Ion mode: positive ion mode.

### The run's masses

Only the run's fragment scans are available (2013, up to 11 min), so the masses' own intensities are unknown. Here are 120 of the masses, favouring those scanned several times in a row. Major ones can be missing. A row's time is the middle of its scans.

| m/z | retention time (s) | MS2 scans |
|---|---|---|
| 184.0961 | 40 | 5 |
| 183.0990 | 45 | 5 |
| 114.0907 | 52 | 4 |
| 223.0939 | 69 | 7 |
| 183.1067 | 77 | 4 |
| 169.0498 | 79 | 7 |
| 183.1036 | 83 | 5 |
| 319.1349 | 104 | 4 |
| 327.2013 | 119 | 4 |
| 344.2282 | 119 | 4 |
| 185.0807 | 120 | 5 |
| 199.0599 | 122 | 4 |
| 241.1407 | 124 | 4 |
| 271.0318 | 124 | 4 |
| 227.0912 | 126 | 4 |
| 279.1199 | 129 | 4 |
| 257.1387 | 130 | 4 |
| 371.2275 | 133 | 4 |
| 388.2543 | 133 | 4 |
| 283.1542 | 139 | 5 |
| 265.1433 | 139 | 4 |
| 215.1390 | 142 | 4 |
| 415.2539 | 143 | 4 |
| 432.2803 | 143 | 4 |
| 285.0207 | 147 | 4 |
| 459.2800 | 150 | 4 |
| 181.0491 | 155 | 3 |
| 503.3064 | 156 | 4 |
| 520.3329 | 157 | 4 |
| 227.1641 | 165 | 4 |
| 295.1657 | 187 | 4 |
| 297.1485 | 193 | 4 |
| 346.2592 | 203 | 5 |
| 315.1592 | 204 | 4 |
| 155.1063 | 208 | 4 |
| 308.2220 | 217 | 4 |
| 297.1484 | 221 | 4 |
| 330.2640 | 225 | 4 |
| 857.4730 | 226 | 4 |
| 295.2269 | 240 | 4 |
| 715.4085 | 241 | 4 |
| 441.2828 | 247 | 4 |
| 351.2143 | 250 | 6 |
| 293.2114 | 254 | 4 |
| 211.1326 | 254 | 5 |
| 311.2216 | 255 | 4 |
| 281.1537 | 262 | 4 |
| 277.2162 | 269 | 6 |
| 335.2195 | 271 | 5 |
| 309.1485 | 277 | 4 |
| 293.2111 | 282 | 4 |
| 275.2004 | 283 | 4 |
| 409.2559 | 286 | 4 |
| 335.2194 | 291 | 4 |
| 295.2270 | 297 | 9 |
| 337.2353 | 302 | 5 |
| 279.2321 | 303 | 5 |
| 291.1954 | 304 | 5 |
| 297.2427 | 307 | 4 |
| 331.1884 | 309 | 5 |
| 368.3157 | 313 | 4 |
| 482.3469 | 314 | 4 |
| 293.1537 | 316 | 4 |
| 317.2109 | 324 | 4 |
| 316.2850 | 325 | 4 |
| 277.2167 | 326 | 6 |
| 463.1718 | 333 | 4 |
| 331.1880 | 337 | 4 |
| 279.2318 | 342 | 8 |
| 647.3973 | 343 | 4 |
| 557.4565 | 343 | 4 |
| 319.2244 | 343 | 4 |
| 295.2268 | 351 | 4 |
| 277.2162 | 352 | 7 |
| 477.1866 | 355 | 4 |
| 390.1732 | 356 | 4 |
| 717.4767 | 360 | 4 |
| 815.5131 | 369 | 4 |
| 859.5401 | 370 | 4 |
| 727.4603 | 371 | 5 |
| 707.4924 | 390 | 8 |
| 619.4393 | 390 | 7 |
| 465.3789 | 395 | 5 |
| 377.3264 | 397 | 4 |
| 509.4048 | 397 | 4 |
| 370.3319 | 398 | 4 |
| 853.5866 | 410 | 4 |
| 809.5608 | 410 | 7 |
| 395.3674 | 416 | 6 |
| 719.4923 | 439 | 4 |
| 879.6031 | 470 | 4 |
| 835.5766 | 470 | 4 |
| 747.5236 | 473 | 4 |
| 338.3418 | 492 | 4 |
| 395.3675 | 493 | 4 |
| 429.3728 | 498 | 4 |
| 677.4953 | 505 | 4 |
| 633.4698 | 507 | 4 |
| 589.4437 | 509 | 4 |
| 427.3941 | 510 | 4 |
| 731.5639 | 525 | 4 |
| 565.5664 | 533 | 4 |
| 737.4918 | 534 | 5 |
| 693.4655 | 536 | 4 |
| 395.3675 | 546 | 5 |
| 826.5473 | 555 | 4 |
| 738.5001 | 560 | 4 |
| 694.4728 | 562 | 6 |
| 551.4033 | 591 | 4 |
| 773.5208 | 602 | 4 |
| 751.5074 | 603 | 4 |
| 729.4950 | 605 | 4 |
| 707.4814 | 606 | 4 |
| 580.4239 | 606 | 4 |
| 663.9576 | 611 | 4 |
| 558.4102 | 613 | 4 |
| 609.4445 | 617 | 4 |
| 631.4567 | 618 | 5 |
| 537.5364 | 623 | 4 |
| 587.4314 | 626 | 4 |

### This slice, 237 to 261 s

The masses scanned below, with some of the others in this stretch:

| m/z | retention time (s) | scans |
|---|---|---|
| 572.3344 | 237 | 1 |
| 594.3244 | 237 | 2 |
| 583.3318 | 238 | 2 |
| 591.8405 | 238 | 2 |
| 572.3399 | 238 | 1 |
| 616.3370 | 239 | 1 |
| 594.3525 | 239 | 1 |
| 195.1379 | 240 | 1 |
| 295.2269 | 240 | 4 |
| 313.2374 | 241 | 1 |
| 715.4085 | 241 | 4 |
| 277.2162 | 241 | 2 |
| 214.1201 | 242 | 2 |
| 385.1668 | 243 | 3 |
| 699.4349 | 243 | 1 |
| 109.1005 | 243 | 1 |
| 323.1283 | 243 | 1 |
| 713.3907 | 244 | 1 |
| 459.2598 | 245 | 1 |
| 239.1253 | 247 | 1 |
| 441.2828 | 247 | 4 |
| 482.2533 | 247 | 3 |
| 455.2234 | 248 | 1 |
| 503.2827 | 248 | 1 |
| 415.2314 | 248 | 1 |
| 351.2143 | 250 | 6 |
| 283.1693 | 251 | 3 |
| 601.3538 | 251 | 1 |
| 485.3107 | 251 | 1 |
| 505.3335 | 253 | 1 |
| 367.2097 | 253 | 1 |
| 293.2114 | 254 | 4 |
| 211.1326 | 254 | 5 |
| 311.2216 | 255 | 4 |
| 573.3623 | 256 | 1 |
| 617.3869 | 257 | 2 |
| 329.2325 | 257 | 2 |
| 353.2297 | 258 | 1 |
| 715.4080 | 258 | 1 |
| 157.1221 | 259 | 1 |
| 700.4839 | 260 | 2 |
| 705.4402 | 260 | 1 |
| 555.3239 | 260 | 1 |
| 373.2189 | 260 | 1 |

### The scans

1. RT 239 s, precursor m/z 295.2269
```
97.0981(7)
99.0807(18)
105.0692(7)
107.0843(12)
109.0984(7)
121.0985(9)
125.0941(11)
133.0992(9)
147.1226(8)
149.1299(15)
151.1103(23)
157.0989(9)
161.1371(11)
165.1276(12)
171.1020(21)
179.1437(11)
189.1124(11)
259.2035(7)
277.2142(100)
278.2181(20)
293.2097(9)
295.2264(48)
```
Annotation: Ion formula C18H31O3+; adduct and structure open.
Annotated peaks: 295.2264: C18H31O3+ precursor | 277.2142: C18H29O2+ (loss of H2O) | 259.2035: C18H27O+ (loss of 2 H2O) | 165.1276: C11H17O+ | 151.1103: C10H15O+ | 107.0843: C8H11+ | 105.0692: C8H9+ | 99.0807: C6H11O+

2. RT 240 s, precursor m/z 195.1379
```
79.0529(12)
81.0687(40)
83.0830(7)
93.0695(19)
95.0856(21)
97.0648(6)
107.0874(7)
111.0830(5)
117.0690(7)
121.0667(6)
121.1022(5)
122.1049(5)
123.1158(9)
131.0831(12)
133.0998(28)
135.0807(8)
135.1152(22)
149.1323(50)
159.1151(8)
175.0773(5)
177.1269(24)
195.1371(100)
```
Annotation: Ion formula C12H19O2+; adduct and structure open.
Annotated peaks: 195.1371: C12H19O2+ precursor | 177.1269: C12H17O+ (loss of H2O) | 149.1323: C11H17+ (loss of CH2O2) | 135.0807: C9H11O+ (loss of C3H8O) | 133.0998: C10H13+ (loss of C2H6O2) | 123.1158: C9H15+ (loss of C3H4O2) | 117.0690: C9H9+ | 97.0648: C6H9O+ (loss of C6H10O) | 95.0856: C7H11+ | 93.0695: C7H9+ | 81.0687: C6H9+ | 79.0529: C6H7+

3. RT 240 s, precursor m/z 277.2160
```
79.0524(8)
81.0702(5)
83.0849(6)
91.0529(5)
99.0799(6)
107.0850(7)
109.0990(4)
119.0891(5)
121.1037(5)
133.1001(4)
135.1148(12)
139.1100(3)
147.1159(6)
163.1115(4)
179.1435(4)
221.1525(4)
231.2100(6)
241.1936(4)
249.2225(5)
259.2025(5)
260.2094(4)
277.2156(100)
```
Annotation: Ion formula C18H29O2+; adduct and structure open.

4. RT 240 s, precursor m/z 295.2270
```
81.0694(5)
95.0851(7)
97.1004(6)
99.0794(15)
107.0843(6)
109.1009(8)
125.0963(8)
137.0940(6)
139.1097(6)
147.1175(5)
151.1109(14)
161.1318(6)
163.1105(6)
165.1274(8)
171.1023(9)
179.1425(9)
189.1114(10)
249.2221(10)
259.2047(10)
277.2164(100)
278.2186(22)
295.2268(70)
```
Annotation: Likely formula C18H30O3 ([M+H]+, ion C18H31O3+).

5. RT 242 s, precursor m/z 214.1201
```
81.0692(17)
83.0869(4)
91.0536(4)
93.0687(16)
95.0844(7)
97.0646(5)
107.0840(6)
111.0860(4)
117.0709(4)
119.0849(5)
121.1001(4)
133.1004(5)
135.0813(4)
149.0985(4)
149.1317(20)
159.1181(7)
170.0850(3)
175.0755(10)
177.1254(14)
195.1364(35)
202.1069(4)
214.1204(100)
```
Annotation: Ion formula C12H17NNaO+; adduct and structure open. This ion alone may not settle the call.

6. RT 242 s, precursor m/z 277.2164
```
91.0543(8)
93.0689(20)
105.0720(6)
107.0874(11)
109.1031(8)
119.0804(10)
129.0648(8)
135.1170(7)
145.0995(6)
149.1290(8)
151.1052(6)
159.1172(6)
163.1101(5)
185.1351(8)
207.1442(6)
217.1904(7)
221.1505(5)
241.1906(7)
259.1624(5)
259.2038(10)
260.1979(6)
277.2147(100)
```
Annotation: Ion formula C18H29O2+; adduct and structure open.

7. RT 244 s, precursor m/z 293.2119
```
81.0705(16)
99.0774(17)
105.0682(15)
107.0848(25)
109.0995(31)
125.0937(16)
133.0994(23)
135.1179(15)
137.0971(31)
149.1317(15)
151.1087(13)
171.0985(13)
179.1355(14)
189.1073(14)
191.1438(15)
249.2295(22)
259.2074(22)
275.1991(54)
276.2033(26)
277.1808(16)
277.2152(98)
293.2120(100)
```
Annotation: Losses from the precursor: H2O to 275.1991. Fragments with one fitting formula: 149.1317 C11H17+, 107.0848 C8H11+. No confident formula. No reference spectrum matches.

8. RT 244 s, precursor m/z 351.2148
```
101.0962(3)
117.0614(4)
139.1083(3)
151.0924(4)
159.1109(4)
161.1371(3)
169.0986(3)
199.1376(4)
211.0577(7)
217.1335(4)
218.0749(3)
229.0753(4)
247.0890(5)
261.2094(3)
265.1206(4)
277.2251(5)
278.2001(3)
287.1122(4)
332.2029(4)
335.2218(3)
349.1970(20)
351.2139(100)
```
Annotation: Best ion formula, uncertain: C20H31O5+. A better scan would help confirm this.

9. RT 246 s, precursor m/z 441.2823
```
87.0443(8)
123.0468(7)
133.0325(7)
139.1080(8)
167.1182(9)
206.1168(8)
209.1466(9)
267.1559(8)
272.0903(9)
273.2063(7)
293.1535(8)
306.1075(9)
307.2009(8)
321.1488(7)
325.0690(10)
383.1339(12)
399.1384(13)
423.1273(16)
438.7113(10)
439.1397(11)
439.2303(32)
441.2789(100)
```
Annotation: Fragments with one fitting formula: 87.0443 C4H7O2+. No confident formula. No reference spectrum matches.

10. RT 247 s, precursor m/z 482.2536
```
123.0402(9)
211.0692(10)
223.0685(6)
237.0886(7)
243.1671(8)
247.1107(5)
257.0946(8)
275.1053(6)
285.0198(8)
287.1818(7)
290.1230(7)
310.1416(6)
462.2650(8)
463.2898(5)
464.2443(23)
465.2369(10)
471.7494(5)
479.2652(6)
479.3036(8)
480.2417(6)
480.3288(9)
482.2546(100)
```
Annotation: No confident formula. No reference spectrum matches.

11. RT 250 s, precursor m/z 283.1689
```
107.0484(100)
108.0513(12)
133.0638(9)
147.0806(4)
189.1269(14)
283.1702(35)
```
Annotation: Ion formula C19H23O2+; adduct and structure open.
Annotated peaks: 283.1702: C19H23O2+ precursor | 189.1269: C13H17O+ (loss of C6H6O) | 147.0806: C10H11O+ | 133.0638: C9H9O+ | 107.0484: C7H7O+
Structure candidates for C19H24O3 [M+H-H2O]+, most likely first: Centrolobol, Oc1ccc(CCCCC(O)CCc2ccc(O)cc2)cc1 (10%) | other (90%)

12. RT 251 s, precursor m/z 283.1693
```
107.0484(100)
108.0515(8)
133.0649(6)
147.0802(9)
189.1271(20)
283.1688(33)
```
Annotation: Ion formula C19H23O2+; adduct and structure open.
Annotated peaks: 283.1688: C19H23O2+ precursor | 189.1271: C13H17O+ (loss of C6H6O) | 147.0802: C10H11O+ | 133.0649: C9H9O+ | 107.0484: C7H7O+
Structure candidates for C19H24O3 [M+H-H2O]+, most likely first: Centrolobol, Oc1ccc(CCCCC(O)CCc2ccc(O)cc2)cc1 (10%) | other (90%)

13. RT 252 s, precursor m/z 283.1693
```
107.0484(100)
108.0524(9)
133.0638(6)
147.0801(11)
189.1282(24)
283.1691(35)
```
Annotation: Ion formula C19H23O2+; adduct and structure open. A better scan would help confirm this.
Annotated peaks: 283.1691: C19H23O2+ precursor | 147.0801: C10H11O+ | 133.0638: C9H9O+ | 107.0484: C7H7O+

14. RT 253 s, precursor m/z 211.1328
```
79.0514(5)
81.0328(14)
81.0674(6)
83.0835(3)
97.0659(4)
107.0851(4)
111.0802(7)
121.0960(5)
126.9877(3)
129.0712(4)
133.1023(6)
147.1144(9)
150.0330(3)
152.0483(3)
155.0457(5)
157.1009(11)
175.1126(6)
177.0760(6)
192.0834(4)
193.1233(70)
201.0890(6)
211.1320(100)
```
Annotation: Ion formula C12H19O3+; adduct and structure open.

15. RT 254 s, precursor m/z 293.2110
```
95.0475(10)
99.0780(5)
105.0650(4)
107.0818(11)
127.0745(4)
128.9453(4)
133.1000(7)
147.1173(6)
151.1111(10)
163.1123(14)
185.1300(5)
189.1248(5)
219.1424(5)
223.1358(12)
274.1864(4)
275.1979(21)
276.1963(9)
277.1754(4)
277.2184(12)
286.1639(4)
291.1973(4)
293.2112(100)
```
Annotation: Ion formula C18H29O3+; adduct and structure open.

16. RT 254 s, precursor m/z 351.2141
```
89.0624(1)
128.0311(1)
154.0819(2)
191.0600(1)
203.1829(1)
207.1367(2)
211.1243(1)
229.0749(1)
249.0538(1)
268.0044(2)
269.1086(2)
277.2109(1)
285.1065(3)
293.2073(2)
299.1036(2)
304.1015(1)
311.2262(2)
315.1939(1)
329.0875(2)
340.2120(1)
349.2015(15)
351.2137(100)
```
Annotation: Best ion formula, uncertain: C18H32NaO5+. A better scan would help confirm this.

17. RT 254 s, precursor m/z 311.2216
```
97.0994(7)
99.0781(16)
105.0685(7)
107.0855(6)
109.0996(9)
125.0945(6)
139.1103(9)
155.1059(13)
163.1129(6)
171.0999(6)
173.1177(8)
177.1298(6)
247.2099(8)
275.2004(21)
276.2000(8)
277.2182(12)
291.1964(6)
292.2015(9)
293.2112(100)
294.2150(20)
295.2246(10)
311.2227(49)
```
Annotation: Likely formula C18H30O4 ([M+H]+, ion C18H31O4+).

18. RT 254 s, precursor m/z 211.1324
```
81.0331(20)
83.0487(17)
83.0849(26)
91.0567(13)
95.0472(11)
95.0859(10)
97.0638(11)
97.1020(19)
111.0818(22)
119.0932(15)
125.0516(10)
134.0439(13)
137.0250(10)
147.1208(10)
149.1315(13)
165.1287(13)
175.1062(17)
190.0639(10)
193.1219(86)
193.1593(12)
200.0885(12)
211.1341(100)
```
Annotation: Losses from the precursor: H2O to 193.1219. Tentative formulas, best first: C12H19O3+, score 0.88. If C12H19O3+: fragments: 193.1219 C12H17O2+, 149.1315 C11H17+, 97.0638 C6H9O+, 95.0859 C7H11+, 83.0849 C6H11+, 83.0487 C5H7O+, 81.0331 C5H5O+. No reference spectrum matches.

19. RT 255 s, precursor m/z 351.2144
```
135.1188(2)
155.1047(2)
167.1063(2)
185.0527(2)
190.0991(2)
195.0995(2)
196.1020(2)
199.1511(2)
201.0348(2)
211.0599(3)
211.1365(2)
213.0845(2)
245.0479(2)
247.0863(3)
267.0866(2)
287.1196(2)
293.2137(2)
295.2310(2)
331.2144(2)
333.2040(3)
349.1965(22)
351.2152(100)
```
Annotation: Fragments with one fitting formula: 167.1063 C10H15O2+. No confident formula. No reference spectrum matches.

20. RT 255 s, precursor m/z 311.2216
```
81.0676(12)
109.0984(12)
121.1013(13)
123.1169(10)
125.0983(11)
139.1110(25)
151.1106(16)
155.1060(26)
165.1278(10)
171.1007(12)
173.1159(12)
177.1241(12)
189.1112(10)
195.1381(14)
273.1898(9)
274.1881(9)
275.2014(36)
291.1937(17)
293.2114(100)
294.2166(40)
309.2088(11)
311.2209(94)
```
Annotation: Likely formula C18H30O4 ([M+H]+, ion C18H31O4+).

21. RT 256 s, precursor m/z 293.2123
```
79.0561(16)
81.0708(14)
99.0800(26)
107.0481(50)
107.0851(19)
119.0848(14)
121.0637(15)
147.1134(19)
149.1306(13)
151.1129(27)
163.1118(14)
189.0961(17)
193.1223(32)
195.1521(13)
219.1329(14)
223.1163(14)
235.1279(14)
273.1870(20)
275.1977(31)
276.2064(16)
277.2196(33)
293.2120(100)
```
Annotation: Fragments with one fitting formula: 119.0848 C9H11+, 107.0851 C8H11+, 99.0800 C6H11O+. No confident formula. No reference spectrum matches.

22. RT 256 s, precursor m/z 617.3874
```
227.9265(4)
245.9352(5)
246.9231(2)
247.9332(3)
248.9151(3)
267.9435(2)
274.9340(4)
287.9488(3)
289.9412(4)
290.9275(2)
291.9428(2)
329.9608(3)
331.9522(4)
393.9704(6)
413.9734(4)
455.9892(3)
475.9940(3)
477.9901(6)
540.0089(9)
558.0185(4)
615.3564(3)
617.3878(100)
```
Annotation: Best ion formula, uncertain: C30H58NaO11+. A better scan would help confirm this.

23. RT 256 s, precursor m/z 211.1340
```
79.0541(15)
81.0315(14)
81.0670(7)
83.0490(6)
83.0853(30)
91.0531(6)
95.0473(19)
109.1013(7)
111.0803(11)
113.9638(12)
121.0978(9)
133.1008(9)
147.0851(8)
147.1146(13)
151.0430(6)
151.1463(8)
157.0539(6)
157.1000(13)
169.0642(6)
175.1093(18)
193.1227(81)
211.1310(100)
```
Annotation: Losses from the precursor: H2O to 193.1227. Fragments with one fitting formula: 157.1000 C12H13+, 133.1008 C10H13+, 111.0803 C7H11O+, 109.1013 C8H13+, 83.0853 C6H11+, 83.0490 C5H7O+, 79.0541 C6H7+. No confident formula. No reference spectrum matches.

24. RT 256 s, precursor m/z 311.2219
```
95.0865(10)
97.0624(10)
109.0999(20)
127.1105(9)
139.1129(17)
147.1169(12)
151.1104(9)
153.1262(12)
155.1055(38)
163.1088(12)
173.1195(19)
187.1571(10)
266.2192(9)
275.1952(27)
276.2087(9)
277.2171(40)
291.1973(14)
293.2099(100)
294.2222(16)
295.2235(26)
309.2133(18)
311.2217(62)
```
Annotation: Ion formula C18H31O4+; adduct and structure open.

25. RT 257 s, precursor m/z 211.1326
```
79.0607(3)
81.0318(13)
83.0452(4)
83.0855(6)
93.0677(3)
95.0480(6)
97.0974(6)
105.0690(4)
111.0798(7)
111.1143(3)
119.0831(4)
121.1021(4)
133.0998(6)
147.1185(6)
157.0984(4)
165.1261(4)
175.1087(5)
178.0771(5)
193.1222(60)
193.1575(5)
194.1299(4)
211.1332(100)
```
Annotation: Ion formula C12H19O3+; adduct and structure open.
Annotated peaks: 211.1332: C12H19O3+ precursor | 193.1222: C12H17O2+ (loss of H2O) | 165.1261: C11H17O+ (loss of CH2O2) | 133.0998: C10H13+ (loss of C2H6O3) | 111.0798: C7H11O+ | 105.0690: C8H9+ | 95.0480: C6H7O+ | 83.0855: C6H11+

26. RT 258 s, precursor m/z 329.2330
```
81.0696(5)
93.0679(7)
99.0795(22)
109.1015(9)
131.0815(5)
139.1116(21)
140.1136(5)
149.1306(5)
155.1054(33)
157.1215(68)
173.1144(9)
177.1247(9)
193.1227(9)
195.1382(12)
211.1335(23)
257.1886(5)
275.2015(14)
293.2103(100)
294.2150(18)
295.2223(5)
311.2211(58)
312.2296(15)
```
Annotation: Likely formula C18H32O5 ([M+H]+, ion C18H33O5+).
Annotated peaks: 311.2211: C18H31O4+ (loss of H2O) | 293.2103: C18H29O3+ (loss of 2 H2O) | 257.1886: C18H25O+ | 157.1215: C9H17O2+ | 155.1054: C9H15O2+ | 139.1116: C9H15O+ | 109.1015: C8H13+ | 99.0795: C6H11O+ | 81.0696: C6H9+

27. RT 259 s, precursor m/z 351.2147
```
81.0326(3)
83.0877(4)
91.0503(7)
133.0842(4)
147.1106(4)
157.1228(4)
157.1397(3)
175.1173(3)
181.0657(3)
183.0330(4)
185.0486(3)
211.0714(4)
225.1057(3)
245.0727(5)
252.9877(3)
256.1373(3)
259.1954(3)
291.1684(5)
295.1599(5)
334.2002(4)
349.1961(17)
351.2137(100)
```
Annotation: Best ion formula, uncertain: C20H31O5+. A better scan would help confirm this.

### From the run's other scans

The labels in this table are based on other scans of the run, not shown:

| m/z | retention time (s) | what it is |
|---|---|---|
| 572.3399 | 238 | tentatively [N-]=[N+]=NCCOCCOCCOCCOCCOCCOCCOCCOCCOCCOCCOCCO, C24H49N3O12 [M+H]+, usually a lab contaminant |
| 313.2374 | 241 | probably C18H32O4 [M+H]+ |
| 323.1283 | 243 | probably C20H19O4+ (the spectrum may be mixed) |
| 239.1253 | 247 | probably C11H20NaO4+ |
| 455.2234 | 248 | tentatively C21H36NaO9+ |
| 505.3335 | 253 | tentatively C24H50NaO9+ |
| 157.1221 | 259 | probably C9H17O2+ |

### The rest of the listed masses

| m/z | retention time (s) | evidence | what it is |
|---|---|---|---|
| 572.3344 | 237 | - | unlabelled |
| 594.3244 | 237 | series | probably a PEG-type polymer or detergent, in a series 44.026 Da apart in neutral mass |
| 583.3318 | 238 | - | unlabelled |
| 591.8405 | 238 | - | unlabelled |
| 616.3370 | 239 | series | probably a PEG-type polymer or detergent, in a series 44.026 Da apart in neutral mass |
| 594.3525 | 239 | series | probably a PEG-type polymer or detergent, in a series 44.026 Da apart in neutral mass |
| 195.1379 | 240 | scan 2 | C12H19O2+ |
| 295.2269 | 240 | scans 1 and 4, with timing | probably [M+H-H2O]+ of the molecule that gives 313.2374 (C18H32O4) |
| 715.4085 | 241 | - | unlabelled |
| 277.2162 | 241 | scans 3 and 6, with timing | probably [M+H-2H2O]+ of the molecule that gives 313.2374 (C18H32O4) |
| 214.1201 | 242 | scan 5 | probably C12H17NNaO+ |
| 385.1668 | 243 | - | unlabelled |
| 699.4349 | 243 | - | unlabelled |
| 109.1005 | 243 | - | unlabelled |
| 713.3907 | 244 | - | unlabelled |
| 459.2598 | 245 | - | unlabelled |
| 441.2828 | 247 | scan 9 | unlabelled |
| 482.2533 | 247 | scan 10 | unlabelled |
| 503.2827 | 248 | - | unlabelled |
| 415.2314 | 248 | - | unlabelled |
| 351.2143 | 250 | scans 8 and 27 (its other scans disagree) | tentatively C20H31O5+ |
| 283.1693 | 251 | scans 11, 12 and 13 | C19H23O2+ |
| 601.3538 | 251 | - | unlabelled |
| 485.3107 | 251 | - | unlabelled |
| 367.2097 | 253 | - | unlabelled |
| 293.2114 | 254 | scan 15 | probably C18H29O3+ |
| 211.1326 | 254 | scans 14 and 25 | probably C12H19O3+ |
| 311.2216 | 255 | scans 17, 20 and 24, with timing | probably [M+H-H2O]+ of the molecule that gives 329.2325 (C18H32O5) |
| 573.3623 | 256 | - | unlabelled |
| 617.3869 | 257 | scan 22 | tentatively C30H58NaO11+ |
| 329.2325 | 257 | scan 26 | probably C18H32O5 [M+H]+ |
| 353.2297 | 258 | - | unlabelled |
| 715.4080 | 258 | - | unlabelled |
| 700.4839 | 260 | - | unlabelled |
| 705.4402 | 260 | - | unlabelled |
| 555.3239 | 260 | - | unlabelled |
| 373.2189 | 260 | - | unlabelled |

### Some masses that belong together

- At 241 s, 3 masses probably come from one molecule, C18H32O4: 313.2374 [M+H]+, 295.2269 [M+H-H2O]+ and 277.2162 [M+H-2H2O]+.
- At 257 s, 2 masses probably come from one molecule, C18H32O5: 329.2325 [M+H]+ and 311.2216 [M+H-H2O]+.